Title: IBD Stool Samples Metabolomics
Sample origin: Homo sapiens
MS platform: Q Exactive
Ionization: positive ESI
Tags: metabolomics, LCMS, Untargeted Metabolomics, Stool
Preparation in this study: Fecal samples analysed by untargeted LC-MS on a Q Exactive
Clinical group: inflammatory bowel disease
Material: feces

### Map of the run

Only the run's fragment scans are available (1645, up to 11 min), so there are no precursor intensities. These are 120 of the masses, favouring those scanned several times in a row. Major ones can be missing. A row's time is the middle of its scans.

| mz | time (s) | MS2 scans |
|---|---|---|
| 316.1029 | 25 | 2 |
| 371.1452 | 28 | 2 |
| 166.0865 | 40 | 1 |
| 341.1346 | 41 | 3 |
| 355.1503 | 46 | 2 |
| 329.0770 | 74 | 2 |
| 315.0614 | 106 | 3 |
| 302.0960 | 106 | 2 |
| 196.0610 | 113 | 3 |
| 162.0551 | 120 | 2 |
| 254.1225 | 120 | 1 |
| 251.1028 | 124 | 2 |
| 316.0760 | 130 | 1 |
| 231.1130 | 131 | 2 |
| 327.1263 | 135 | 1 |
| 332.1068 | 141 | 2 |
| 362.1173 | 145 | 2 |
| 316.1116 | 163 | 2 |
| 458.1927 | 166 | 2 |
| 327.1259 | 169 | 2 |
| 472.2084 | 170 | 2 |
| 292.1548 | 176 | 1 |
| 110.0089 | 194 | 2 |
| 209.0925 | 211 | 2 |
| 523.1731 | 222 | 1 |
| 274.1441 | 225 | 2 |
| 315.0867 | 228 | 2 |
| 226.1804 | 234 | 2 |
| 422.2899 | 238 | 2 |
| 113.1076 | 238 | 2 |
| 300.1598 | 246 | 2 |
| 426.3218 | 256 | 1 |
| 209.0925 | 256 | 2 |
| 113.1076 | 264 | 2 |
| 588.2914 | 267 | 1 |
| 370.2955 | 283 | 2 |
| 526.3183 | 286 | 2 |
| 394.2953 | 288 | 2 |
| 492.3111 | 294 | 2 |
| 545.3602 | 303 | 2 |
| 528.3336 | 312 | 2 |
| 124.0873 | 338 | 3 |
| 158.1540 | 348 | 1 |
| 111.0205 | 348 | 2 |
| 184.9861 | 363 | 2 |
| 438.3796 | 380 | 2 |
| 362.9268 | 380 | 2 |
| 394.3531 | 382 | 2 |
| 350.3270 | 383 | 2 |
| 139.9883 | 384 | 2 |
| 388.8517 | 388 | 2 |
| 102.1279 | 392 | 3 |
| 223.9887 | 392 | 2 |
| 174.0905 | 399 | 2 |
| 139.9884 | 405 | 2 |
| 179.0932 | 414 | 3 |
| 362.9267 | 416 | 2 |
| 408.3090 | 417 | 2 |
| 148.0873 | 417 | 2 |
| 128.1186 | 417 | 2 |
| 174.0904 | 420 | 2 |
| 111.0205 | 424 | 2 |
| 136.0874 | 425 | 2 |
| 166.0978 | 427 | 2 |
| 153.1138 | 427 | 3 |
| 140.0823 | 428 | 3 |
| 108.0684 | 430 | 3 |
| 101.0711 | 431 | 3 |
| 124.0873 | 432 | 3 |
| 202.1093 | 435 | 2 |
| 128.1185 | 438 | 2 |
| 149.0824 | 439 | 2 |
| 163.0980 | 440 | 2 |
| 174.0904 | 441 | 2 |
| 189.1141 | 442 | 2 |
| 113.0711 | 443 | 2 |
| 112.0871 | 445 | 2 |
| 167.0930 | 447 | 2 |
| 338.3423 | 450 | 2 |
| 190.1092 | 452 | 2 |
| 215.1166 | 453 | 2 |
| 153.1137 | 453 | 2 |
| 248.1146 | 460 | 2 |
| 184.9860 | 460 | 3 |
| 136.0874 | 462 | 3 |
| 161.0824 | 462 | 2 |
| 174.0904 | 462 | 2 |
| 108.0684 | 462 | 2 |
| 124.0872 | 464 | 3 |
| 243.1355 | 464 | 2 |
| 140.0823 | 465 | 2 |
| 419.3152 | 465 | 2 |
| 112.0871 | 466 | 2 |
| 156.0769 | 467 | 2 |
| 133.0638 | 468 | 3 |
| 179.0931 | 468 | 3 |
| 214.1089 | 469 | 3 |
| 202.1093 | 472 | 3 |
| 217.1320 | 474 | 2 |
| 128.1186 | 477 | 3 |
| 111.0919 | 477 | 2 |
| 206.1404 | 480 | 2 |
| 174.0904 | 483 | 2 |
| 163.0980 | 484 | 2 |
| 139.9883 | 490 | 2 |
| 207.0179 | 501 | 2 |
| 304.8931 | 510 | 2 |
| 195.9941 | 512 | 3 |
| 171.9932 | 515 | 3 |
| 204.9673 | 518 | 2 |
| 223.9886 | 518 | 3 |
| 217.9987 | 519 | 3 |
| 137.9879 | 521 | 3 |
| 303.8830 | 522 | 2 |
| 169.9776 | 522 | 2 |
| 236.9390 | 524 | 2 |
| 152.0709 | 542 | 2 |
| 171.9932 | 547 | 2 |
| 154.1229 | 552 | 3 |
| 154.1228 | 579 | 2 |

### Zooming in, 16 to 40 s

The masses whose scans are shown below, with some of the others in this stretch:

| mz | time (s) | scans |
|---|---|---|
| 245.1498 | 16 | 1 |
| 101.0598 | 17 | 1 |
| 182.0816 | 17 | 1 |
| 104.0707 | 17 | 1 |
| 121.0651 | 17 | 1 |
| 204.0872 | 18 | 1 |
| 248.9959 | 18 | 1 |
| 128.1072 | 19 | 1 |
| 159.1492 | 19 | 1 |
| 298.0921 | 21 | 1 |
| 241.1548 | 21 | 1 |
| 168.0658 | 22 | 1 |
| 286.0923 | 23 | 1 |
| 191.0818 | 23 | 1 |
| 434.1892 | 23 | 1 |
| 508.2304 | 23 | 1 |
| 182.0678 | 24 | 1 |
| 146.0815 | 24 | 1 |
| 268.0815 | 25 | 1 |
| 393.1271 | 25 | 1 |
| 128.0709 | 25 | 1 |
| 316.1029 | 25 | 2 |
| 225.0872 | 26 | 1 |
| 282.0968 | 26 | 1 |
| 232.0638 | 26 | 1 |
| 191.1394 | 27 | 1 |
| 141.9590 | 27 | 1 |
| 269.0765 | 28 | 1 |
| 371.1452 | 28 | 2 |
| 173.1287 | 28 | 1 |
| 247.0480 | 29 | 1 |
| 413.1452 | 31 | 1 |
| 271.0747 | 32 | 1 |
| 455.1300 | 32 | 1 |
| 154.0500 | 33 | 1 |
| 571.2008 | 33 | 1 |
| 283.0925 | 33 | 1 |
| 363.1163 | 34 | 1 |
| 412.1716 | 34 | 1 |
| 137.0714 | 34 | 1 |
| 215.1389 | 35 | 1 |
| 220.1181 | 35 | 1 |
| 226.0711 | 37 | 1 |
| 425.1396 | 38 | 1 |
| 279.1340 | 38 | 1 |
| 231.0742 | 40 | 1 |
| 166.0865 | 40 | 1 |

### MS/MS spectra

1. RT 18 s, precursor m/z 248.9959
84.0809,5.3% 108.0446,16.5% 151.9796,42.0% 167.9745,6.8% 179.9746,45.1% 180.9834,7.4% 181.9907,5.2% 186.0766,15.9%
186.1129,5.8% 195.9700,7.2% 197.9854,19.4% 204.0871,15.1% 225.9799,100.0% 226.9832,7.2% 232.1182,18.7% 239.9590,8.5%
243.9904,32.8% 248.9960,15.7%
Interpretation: Not annotated.

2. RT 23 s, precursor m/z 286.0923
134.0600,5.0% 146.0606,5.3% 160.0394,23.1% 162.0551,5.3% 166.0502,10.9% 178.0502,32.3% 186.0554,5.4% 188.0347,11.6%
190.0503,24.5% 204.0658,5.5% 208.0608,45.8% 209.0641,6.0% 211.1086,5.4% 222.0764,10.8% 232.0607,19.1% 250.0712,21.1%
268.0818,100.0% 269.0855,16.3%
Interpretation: Likely formula C12H15NO7 ([M+H]+, ion C12H16NO7+).
Fragment ions: 134.0600 C8H8NO+; 146.0606 C9H8NO+; 160.0394 C9H6NO2+; 162.0551 C9H8NO2+; 166.0502 C8H8NO3+; 178.0502 C9H8NO3+; 186.0554 C11H8NO2+; 188.0347 C10H6NO3+; 190.0503 C10H8NO3+; 204.0658 C11H10NO3+; 208.0608 C10H10NO4+ (C2H6O3 lost); 222.0764 C11H12NO4+ (CH2O2 + H2O lost); 232.0607 C12H10NO4+ (3 H2O lost); 250.0712 C12H12NO5+ (2 H2O lost); 268.0818 C12H14NO6+ (H2O lost)

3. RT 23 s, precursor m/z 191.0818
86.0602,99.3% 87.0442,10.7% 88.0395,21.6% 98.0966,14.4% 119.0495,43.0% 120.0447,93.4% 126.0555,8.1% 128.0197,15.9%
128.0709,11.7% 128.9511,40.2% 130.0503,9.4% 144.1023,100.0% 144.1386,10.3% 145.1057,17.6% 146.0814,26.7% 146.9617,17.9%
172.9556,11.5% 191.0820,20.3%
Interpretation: Small ions: 87.0442 C4H7O2+.

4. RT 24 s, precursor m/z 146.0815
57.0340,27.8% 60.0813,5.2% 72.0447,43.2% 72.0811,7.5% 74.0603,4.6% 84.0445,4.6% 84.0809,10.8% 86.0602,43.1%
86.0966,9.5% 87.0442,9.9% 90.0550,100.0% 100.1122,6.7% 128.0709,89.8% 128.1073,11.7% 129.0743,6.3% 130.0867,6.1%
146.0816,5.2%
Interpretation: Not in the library, but it fragments like a known compound (CCCC(=O)NC(C)C(=O)O) offset by -14.0157 = -CH2. (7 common, 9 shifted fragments) Likely C6H11NO3, observed as [M+H]+. Reads as one CH2 fewer (demethylated form or lower homolog). The formula is firmer than the structure.
Fragment ions: 57.0340 C3H5O+ (C3H7NO2 lost); 72.0447 C3H6NO+ (C3H6O2 lost); 72.0811 C4H10N+ (C2H2O3 lost); 74.0603 C3H8NO+ (C3H4O2 lost); 84.0809 C5H10N+ (CH2O3 lost); 86.0602 C4H8NO+ (C2H4O2 lost); 87.0442 C4H7O2+ (C2H5NO lost); 90.0550 C3H8NO2+ (C3H4O lost); 128.0709 C6H10NO2+ (H2O lost); 146.0816 C6H12NO3+ precursor

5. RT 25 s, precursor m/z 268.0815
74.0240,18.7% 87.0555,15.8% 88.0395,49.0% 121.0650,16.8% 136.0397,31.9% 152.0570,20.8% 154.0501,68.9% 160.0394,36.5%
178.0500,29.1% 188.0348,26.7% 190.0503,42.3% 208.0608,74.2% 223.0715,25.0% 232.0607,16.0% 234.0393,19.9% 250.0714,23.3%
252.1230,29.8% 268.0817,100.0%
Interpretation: Comes out with scan 2, and the two masses fit one molecule, C12H15NO7, as [M+H]+ there and [M+H-H2O]+ here. The ion is then C12H14NO6+.
Fragment ions: 74.0240 C2H4NO2+; 88.0395 C3H6NO2+; 121.0650 C8H9O+; 136.0397 C7H6NO2+; 154.0501 C7H8NO3+; 160.0394 C9H6NO2+; 178.0500 C9H8NO3+ (C3H6O3 lost); 188.0348 C10H6NO3+; 190.0503 C10H8NO3+ (C2H6O3 lost); 208.0608 C10H10NO4+ (C2H4O2 lost); 232.0607 C12H10NO4+ (2 H2O lost); 234.0393 C11H8NO5+; 250.0714 C12H12NO5+ (H2O lost); 268.0817 C12H14NO6+ precursor

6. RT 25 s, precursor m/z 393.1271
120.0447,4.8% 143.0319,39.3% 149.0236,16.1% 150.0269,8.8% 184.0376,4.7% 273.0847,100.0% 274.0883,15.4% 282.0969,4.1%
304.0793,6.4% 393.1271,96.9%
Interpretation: Likely formula C16H22N2O8 ([M+Na]+, ion C16H22N2NaO8+). Another ion of the same compound would help confirm this.
Fragment ions: 120.0447 C7H6NO+; 143.0319 C4H8NaO4+; 149.0236 C8H5O3+; 184.0376 C9H7NNaO2+; 273.0847 C12H14N2NaO4+; 282.0969 C13H16NO6+; 304.0793 C13H15NNaO6+ (C3H7NO2 lost); 393.1271 C16H22N2NaO8+ precursor

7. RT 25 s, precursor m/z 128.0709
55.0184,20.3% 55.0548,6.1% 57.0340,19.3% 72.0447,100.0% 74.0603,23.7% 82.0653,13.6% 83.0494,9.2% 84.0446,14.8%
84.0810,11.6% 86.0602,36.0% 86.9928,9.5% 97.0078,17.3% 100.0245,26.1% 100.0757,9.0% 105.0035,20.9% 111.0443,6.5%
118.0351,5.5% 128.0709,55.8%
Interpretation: Comes out with scan 4, and together they fit one molecule, C6H11NO3, as [M+H]+ there and [M+H-H2O]+ here. The ion is then C6H10NO2+.
Fragment ions: 55.0184 C3H3O+ (C3H7NO lost); 55.0548 C4H7+ (C2H3NO2 lost); 57.0340 C3H5O+ (C3H5NO lost); 72.0447 C3H6NO+ (C3H4O lost); 74.0603 C3H8NO+ (C3H2O lost); 82.0653 C5H8N+ (CH2O2 lost); 83.0494 C5H7O+ (CH3NO lost); 84.0446 C4H6NO+ (C2H4O lost); 84.0810 C5H10N+ (CO2 lost); 86.0602 C4H8NO+ (C2H2O lost); 100.0757 C5H10NO+ (CO lost); 111.0443 C6H7O2+ (NH3 lost); 128.0709 C6H10NO2+ precursor

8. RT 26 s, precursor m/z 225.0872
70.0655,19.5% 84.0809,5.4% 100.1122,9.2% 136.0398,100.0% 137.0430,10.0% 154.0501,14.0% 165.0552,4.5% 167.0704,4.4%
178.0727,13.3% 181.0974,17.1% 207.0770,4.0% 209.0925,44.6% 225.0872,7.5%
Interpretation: Likely formula C10H12N2O4 ([M+H]+, ion C10H13N2O4+).
Fragment ions: 70.0655 C4H8N+; 84.0809 C5H10N+; 136.0398 C7H6NO2+ (C3H7NO2 lost); 154.0501 C7H8NO3+ (C3H5NO lost); 165.0552 C9H9O3+ (CH4N2O lost); 167.0704 C9H11O3+ (CH2N2O lost); 181.0974 C9H13N2O2+ (CO2 lost); 207.0770 C10H11N2O3+ (H2O lost); 225.0872 C10H13N2O4+ precursor

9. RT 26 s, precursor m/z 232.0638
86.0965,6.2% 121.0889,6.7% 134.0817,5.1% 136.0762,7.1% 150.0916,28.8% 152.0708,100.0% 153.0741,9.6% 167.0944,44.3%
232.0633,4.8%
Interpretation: Likely formula C9H13NO4S ([M+H]+, ion C9H14NO4S+). This spectrum alone may not be enough to confirm it.
Fragment ions: 86.0965 C5H12N+; 134.0817 C5H12NO3+ (C4H2OS lost); 136.0762 C8H10NO+ (CH4O3S lost); 150.0916 C9H12NO+ (H2O3S lost); 152.0708 C8H10NO2+ (CH4O2S lost); 167.0944 C9H13NO2+•; 232.0633 C9H14NO4S+ precursor
Chance of each structure for C9H13NO4S [M+H]+: 3,4-dimethoxy-2-(methylsulfonylmethyl)pyridine, COc1ccnc(CS(C)(=O)=O)c1OC, p=40%; none of these, p=60%

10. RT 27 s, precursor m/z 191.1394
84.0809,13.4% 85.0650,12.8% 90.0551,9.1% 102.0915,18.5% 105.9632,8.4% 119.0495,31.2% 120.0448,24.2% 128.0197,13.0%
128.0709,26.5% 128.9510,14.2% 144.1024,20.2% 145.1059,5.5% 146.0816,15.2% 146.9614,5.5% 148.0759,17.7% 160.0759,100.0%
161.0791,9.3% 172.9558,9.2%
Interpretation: The ion is C8H19N2O3+. This scan alone may not settle the call. Some main peaks are unassigned, so the spectrum may be mixed.

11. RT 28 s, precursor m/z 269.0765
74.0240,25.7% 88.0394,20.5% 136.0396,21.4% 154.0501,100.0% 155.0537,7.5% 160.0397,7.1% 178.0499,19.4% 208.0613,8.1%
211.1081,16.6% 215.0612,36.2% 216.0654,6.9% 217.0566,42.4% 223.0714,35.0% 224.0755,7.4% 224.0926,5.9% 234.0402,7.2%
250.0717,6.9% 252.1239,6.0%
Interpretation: Likely formula C11H12N2O6 ([M+H]+, ion C11H13N2O6+). Class: Carboxylic acids and derivatives.
Fragment ions: 74.0240 C2H4NO2+; 88.0394 C3H6NO2+; 136.0396 C7H6NO2+; 154.0501 C7H8NO3+; 160.0397 C9H6NO2+; 178.0499 C9H8NO3+ (C2H5NO3 lost); 208.0613 C10H10NO4+ (CH3NO2 lost); 223.0714 C10H11N2O4+ (CH2O2 lost); 234.0402 C11H8NO5+ (H2O + NH3 lost)
Chance of each structure for C11H12N2O6 [M+H]+: 3-[(2-amino-3-carboxypropanoyl)amino]-4-hydroxybenzoic acid, NC(CC(=O)O)C(=O)Nc1cc(C(=O)O)ccc1O, p=8%; NC(CC(=O)O)C(=O)Nc1ccc(O)c(C(=O)O)c1, p=4%; NC(CC(=O)Nc1ccc(O)c(C(=O)O)c1)C(=O)O (in silico), p=3%; none of these, p=85%

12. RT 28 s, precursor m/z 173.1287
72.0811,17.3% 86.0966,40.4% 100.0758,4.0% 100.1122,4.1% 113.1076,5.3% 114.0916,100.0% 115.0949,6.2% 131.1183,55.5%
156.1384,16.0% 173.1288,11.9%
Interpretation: Putatively N-(4-acetamidobutyl)acetamide (C8H16N2O2, [M+H]+): CC(=O)NCCCCNC(C)=O. (Organic acids and derivatives > Carboxylic acids and derivatives).
Fragment ions: 72.0811 C4H10N+; 86.0966 C5H12N+ (C3H5NO2 lost); 100.0758 C5H10NO+ (*CCCNC(C)=O); 113.1076 C6H13N2+ (C2H4O2 lost); 114.0916 C6H12NO+ (*CCCCNC(C)=O); 131.1183 C6H15N2O+ (C2H2O lost); 173.1288 C8H17N2O2+ precursor

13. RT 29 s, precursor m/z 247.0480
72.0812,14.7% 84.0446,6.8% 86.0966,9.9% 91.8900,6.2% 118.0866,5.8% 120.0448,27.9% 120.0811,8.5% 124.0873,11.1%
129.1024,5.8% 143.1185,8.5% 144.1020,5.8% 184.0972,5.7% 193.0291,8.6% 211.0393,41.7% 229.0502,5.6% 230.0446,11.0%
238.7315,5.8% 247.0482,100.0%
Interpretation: Ion formula probably C10H12KN2O3+. Another ion of the same compound would help confirm this.

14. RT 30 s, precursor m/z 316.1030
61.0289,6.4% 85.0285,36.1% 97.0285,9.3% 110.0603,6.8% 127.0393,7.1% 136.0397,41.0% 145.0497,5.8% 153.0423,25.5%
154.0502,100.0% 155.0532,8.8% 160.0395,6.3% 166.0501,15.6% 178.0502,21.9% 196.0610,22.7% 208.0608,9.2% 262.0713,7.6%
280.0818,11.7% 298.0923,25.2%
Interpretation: Likely formula C13H17NO8 ([M+H]+, ion C13H18NO8+).
Fragment ions: 61.0289 C2H5O2+; 85.0285 C4H5O2+; 97.0285 C5H5O2+; 110.0603 C6H8NO+; 127.0393 C6H7O3+; 136.0397 C7H6NO2+; 145.0497 C6H9O4+; 153.0423 C7H7NO3+•; 154.0502 C7H8NO3+; 160.0395 C9H6NO2+; 166.0501 C8H8NO3+; 178.0502 C9H8NO3+; 196.0610 C9H10NO4+; 208.0608 C10H10NO4+; 262.0713 C13H12NO5+ (3 H2O lost); 280.0818 C13H14NO6+ (2 H2O lost); 298.0923 C13H16NO7+ (H2O lost)
Chance of each structure for C13H17NO8 [M+H]+: O=C(O)c1cc(NC2OC(CO)C(O)C(O)C2O)ccc1O, p=11%; O=C(O)c1ccc(O)c(NC2OC(CO)C(O)C(O)C2O)c1 (in silico), p=6%; O=C(O)c1ccc(NC2OC(CO)C(O)C(O)C2O)cc1O, p=3%; O=C(O)c1cccc(NOC2OC(CO)C(O)C(O)C2O)c1, p=3%; none of these, p=77%

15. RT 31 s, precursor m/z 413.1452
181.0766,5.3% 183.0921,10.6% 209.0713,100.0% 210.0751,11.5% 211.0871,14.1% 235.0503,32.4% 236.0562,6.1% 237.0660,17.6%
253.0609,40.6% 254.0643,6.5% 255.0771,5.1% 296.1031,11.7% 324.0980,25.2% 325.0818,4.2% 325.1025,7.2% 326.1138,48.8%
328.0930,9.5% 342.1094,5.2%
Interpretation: Likely formula C20H20N4O6 ([M+H]+, ion C20H21N4O6+). Class: Carboxylic acids and derivatives.
Fragment ions: 181.0766 C12H9N2+; 183.0921 C12H11N2+; 209.0713 C13H9N2O+; 211.0871 C13H11N2O+; 237.0660 C14H9N2O2+; 253.0609 C14H9N2O3+; 255.0771 C14H11N2O3+; 296.1031 C16H14N3O3+; 324.0980 C17H14N3O4+ (C3H7NO2 lost); 325.0818 C17H13N2O5+ (C3H8N2O lost); 326.1138 C17H16N3O4+ (C3H5NO2 lost); 328.0930 C16H14N3O5+ (C4H7NO lost); 342.1094 C17H16N3O5+ (C3H5NO lost)
Chance of each structure for C20H20N4O6 [M+H]+: CC(NC(=O)c1cccc2c1Nc1cccc(C(=O)NC(C)C(=O)O)c1N2)C(=O)O (in silico), p=14%; none of these, p=86%

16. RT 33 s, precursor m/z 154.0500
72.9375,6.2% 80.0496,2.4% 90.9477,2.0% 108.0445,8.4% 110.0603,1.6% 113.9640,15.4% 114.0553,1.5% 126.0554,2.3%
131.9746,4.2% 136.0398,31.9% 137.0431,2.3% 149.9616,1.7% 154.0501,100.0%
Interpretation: Likely formula C7H7NO3 ([M+H]+, ion C7H8NO3+). Class: Benzene and substituted derivatives.
Fragment ions: 80.0496 C5H6N+ (C2H2O3 lost); 108.0445 C6H6NO+ (CH2O2 lost); 110.0603 C6H8NO+ (CO2 lost); 126.0554 C6H8NO2+ (CO lost); 136.0398 C7H6NO2+ (H2O lost); 154.0501 C7H8NO3+ precursor
Chance of each structure for C7H7NO3 [M+H]+: 5-Aminosalicylic acid, Nc1ccc(O)c(C(=O)O)c1, p=32%; Iso-maleimycin, O=C1NC(=O)C2=C1CC(O)C2, p=6%; 2-Amino-5-hydroxybenzoic acid, Nc1ccc(O)cc1C(=O)O, p=6%; 3-Hydroxyanthranilic acid, Nc1c(O)cccc1C(=O)O, p=6%; none of these, p=50%

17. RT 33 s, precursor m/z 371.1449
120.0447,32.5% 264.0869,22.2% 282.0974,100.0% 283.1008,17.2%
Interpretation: Comes out with scan 6, and the two masses fit one molecule, C16H22N2O8, as [M+Na]+ there and [M+H]+ here. That would make the ion C16H23N2O8+.
Fragment ions: 120.0447 C7H6NO+; 264.0869 C13H14NO5+; 282.0974 C13H16NO6+ (C3H7NO2 lost)
Chance of each structure for C16H22N2O8 [M+H]+: CC(NC(=O)c1ccc(NC2OC(CO)C(O)C(O)C2O)cc1)C(=O)O (in silico), p=21%; none of these, p=79%

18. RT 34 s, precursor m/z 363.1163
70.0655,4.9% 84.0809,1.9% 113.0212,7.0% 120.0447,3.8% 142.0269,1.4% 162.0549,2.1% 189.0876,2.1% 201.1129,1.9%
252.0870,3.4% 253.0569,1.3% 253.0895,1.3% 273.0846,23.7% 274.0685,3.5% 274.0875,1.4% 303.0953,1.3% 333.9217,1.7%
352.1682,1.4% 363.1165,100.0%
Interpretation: Likely formula C15H20N2O7 ([M+Na]+, ion C15H20N2NaO7+). Class: Benzene and substituted derivatives. Another ion of the same compound would help confirm this.
Fragment ions: 70.0655 C4H8N+; 84.0809 C5H10N+; 113.0212 C3H6NaO3+; 120.0447 C7H6NO+; 142.0269 C7H5NNaO+; 162.0549 C9H8NO2+; 189.0876 C7H13N2O4+; 201.1129 C10H17O4+; 252.0870 C12H14NO5+; 273.0846 C12H14N2NaO4+ (C3H6O3 lost); 274.0685 C12H13NNaO5+ (C3H7NO2 lost); 303.0953 C13H16N2NaO5+ (C2H4O2 lost); 363.1165 C15H20N2NaO7+ precursor

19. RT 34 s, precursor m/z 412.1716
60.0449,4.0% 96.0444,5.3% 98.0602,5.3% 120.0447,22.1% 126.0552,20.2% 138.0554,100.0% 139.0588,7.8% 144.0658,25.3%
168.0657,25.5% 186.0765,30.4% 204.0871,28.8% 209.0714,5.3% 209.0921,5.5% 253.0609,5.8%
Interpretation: Likely formula C18H25N3O8 ([M+H]+, ion C18H26N3O8+).
Fragment ions: 60.0449 C2H6NO+; 96.0444 C5H6NO+; 98.0602 C5H8NO+; 120.0447 C7H6NO+; 126.0552 C6H8NO2+; 138.0554 C7H8NO2+; 144.0658 C6H10NO3+; 168.0657 C8H10NO3+; 186.0765 C8H12NO4+; 204.0871 C8H14NO5+; 209.0714 C13H9N2O+; 209.0921 C10H13N2O3+
Chance of each structure for C18H25N3O8 [M+H]+: CC(=O)NC1C(Nc2ccccc2C(=O)NC(C)C(=O)O)OC(CO)C(O)C1O (in silico), p=20%; none of these, p=80%

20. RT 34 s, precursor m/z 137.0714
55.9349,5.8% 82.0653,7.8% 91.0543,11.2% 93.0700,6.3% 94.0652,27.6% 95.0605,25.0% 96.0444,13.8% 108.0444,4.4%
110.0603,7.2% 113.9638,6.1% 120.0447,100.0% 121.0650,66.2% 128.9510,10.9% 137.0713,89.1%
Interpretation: The ion is C7H9N2O+.
Fragment ions: 82.0653 C5H8N+ (C2HNO lost); 94.0652 C6H8N+ (HNCO lost); 95.0605 C5H7N2+ (C2H2O lost); 96.0444 C5H6NO+ (C2H3N lost); 108.0444 C6H6NO+ (CH3N lost); 110.0603 C6H8NO+ (HCN lost); 120.0447 C7H6NO+ (NH3 lost); 137.0713 C7H9N2O+ precursor

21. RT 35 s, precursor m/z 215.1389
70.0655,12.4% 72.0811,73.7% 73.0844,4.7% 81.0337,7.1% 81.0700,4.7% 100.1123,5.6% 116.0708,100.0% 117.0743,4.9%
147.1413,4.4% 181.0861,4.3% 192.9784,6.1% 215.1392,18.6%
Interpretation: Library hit: Valylproline; C10H18N2O3; [M+H]+; CC(C)C(N)C(=O)N1CCCC1C(=O)O. Belongs to Organic acids and derivatives > Carboxylic acids and derivatives.
Fragment ions: 70.0655 C4H8N+ pyrrolinium (proline/pyrrolidine immonium); 72.0811 C4H10N+ valine immonium; 116.0708 C5H10NO2+ (*N1CCCC1C(=O)O); 215.1392 C10H19N2O3+ precursor

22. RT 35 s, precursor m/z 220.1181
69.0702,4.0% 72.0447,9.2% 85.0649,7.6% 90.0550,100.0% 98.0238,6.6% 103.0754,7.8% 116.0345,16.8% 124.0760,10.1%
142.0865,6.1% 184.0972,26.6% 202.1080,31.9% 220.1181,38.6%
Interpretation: Putatively pantothenic acid (C9H17NO5, [M+H]+): CC(C)(CO)C(O)C(=O)NCCC(=O)O. (Organic oxygen compounds > Organooxygen compounds).
Fragment ions: 69.0702 C5H9+; 72.0447 C3H6NO+; 85.0649 C5H9O+; 90.0550 C3H8NO2+; 98.0238 C4H4NO2+; 103.0754 C5H11O2+ (*C(O)C(C)(C)CO); 116.0345 C4H6NO3+ (*C(=O)NCCC(=O)O); 124.0760 C7H10NO+; 142.0865 C7H12NO2+ (C2H6O3 lost); 184.0972 C9H14NO3+ (2 H2O lost); 202.1080 C9H16NO4+ (H2O lost); 220.1181 C9H18NO5+ precursor

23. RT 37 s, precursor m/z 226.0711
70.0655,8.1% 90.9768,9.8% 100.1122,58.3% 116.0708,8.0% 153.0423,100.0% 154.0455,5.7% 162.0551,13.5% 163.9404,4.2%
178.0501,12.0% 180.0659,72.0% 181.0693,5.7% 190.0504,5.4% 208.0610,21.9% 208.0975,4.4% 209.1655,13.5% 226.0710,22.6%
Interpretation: Likely formula C10H11NO5 ([M+H]+, ion C10H12NO5+). Class: Carboxylic acids and derivatives.
Fragment ions: 70.0655 C4H8N+; 153.0423 C7H7NO3+•; 162.0551 C9H8NO2+ (CH2O2 + H2O lost); 178.0501 C9H8NO3+ (CH4O2 lost); 180.0659 C9H10NO3+ (CH2O2 lost); 190.0504 C10H8NO3+ (2 H2O lost); 208.0610 C10H10NO4+ (H2O lost); 226.0710 C10H12NO5+ precursor

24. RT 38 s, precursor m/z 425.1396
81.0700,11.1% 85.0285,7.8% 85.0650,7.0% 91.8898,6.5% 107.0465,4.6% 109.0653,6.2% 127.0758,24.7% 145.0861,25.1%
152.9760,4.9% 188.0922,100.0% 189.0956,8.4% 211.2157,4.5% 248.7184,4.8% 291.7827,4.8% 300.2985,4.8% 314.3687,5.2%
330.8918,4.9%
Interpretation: Small ions: 145.0861 C7H13O3+, 127.0758 C7H11O2+, 109.0653 C7H9O+, 85.0650 C5H9O+, 85.0285 C4H5O2+, 81.0700 C6H9+.

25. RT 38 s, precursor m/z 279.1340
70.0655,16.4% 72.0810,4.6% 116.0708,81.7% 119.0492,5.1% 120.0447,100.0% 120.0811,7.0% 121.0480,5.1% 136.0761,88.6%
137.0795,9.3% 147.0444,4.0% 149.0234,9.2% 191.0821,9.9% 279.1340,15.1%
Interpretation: [M+H]+ of C14H18N2O4; probably tyrosyl-proline, NC(Cc1ccc(O)cc1)C(=O)N1CCCC1C(=O)O or a near isomer. Class: Carboxylic acids and derivatives.
Fragment ions: 70.0655 C4H8N+; 72.0810 C4H10N+; 116.0708 C5H10NO2+; 119.0492 C8H7O+; 120.0447 C7H6NO+; 120.0811 C8H10N+; 136.0761 C8H10NO+; 147.0444 C9H7O2+; 149.0234 C8H5O3+; 191.0821 C10H11N2O2+ (C4H8O2 lost); 279.1340 C14H19N2O4+ precursor

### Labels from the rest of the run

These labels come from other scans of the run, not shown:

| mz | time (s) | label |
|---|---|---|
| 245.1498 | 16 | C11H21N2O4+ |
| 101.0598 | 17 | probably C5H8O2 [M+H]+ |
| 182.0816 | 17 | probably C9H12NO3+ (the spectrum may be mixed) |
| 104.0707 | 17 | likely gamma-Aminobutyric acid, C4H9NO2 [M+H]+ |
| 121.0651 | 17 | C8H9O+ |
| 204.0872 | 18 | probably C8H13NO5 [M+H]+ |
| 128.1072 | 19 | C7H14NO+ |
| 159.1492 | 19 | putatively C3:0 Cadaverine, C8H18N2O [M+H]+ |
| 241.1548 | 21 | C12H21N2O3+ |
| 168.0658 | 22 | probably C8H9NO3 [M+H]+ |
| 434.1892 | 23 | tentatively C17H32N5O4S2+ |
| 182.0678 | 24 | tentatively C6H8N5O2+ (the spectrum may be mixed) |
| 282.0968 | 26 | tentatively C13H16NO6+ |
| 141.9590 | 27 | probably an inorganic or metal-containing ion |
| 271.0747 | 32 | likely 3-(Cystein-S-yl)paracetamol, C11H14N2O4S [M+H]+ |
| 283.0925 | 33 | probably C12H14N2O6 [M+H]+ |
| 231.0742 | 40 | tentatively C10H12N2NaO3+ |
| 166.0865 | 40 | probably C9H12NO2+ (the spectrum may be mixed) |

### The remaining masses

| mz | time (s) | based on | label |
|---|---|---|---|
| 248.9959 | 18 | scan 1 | no label |
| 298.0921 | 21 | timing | probably [M+H-H2O]+ of the molecule that gives 316.1029 (C13H17NO8) |
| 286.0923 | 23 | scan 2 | probably C12H15NO7 [M+H]+ |
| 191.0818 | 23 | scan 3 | no label |
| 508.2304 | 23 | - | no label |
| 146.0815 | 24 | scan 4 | probably C6H11NO3 [M+H]+ |
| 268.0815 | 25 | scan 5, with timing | probably [M+H-H2O]+ of the molecule that gives 286.0923 (C12H15NO7) |
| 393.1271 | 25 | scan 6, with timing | probably [M+Na]+ of the molecule that gives 371.1452 (C16H22N2O8) |
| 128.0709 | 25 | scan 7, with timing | probably [M+H-H2O]+ of the molecule that gives 146.0815 (C6H11NO3) |
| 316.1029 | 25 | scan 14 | probably C13H17NO8 [M+H]+ |
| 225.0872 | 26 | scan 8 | probably C10H12N2O4 [M+H]+ |
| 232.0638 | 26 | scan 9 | probably C9H13NO4S [M+H]+ |
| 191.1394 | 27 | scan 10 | probably C8H19N2O3+ (the spectrum may be mixed) |
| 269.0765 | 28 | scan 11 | probably C11H12N2O6 [M+H]+ |
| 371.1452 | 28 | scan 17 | probably C16H22N2O8 [M+H]+ |
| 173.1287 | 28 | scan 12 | putatively N-(4-acetamidobutyl)acetamide, C8H16N2O2 [M+H]+ |
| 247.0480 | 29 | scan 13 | tentatively C10H12KN2O3+ |
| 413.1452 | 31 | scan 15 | probably C20H20N4O6 [M+H]+ |
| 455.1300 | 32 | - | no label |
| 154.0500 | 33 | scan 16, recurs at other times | probably C7H7NO3 [M+H]+ (perhaps background, or a peak's tail) |
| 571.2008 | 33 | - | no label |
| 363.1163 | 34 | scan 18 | probably C15H20N2O7 [M+Na]+ |
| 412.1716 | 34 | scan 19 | probably C18H25N3O8 [M+H]+ |
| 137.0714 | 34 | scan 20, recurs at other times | C7H9N2O+ (perhaps background, or a peak's tail) |
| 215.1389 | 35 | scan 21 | putatively Valylproline, C10H18N2O3 [M+H]+ |
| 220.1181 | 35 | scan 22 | putatively pantothenic acid, C9H17NO5 [M+H]+ |
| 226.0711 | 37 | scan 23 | probably C10H11NO5 [M+H]+ |
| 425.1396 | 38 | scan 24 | no label |
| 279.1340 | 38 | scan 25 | likely tyrosyl-proline or an isomer, C14H18N2O4 [M+H]+ |

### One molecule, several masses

- At 23 s, 2 masses probably come from one molecule, C12H15NO7: 286.0923 [M+H]+ and 268.0815 [M+H-H2O]+.
- At 24 s, 2 masses probably come from one molecule, C6H11NO3: 146.0815 [M+H]+ and 128.0709 [M+H-H2O]+.
- At 25 s, 2 masses probably come from one molecule, C13H17NO8: 316.1029 [M+H]+ and 298.0921 [M+H-H2O]+.
- At 28 s, 2 masses probably come from one molecule, C16H22N2O8: 371.1452 [M+H]+ and 393.1271 [M+Na]+.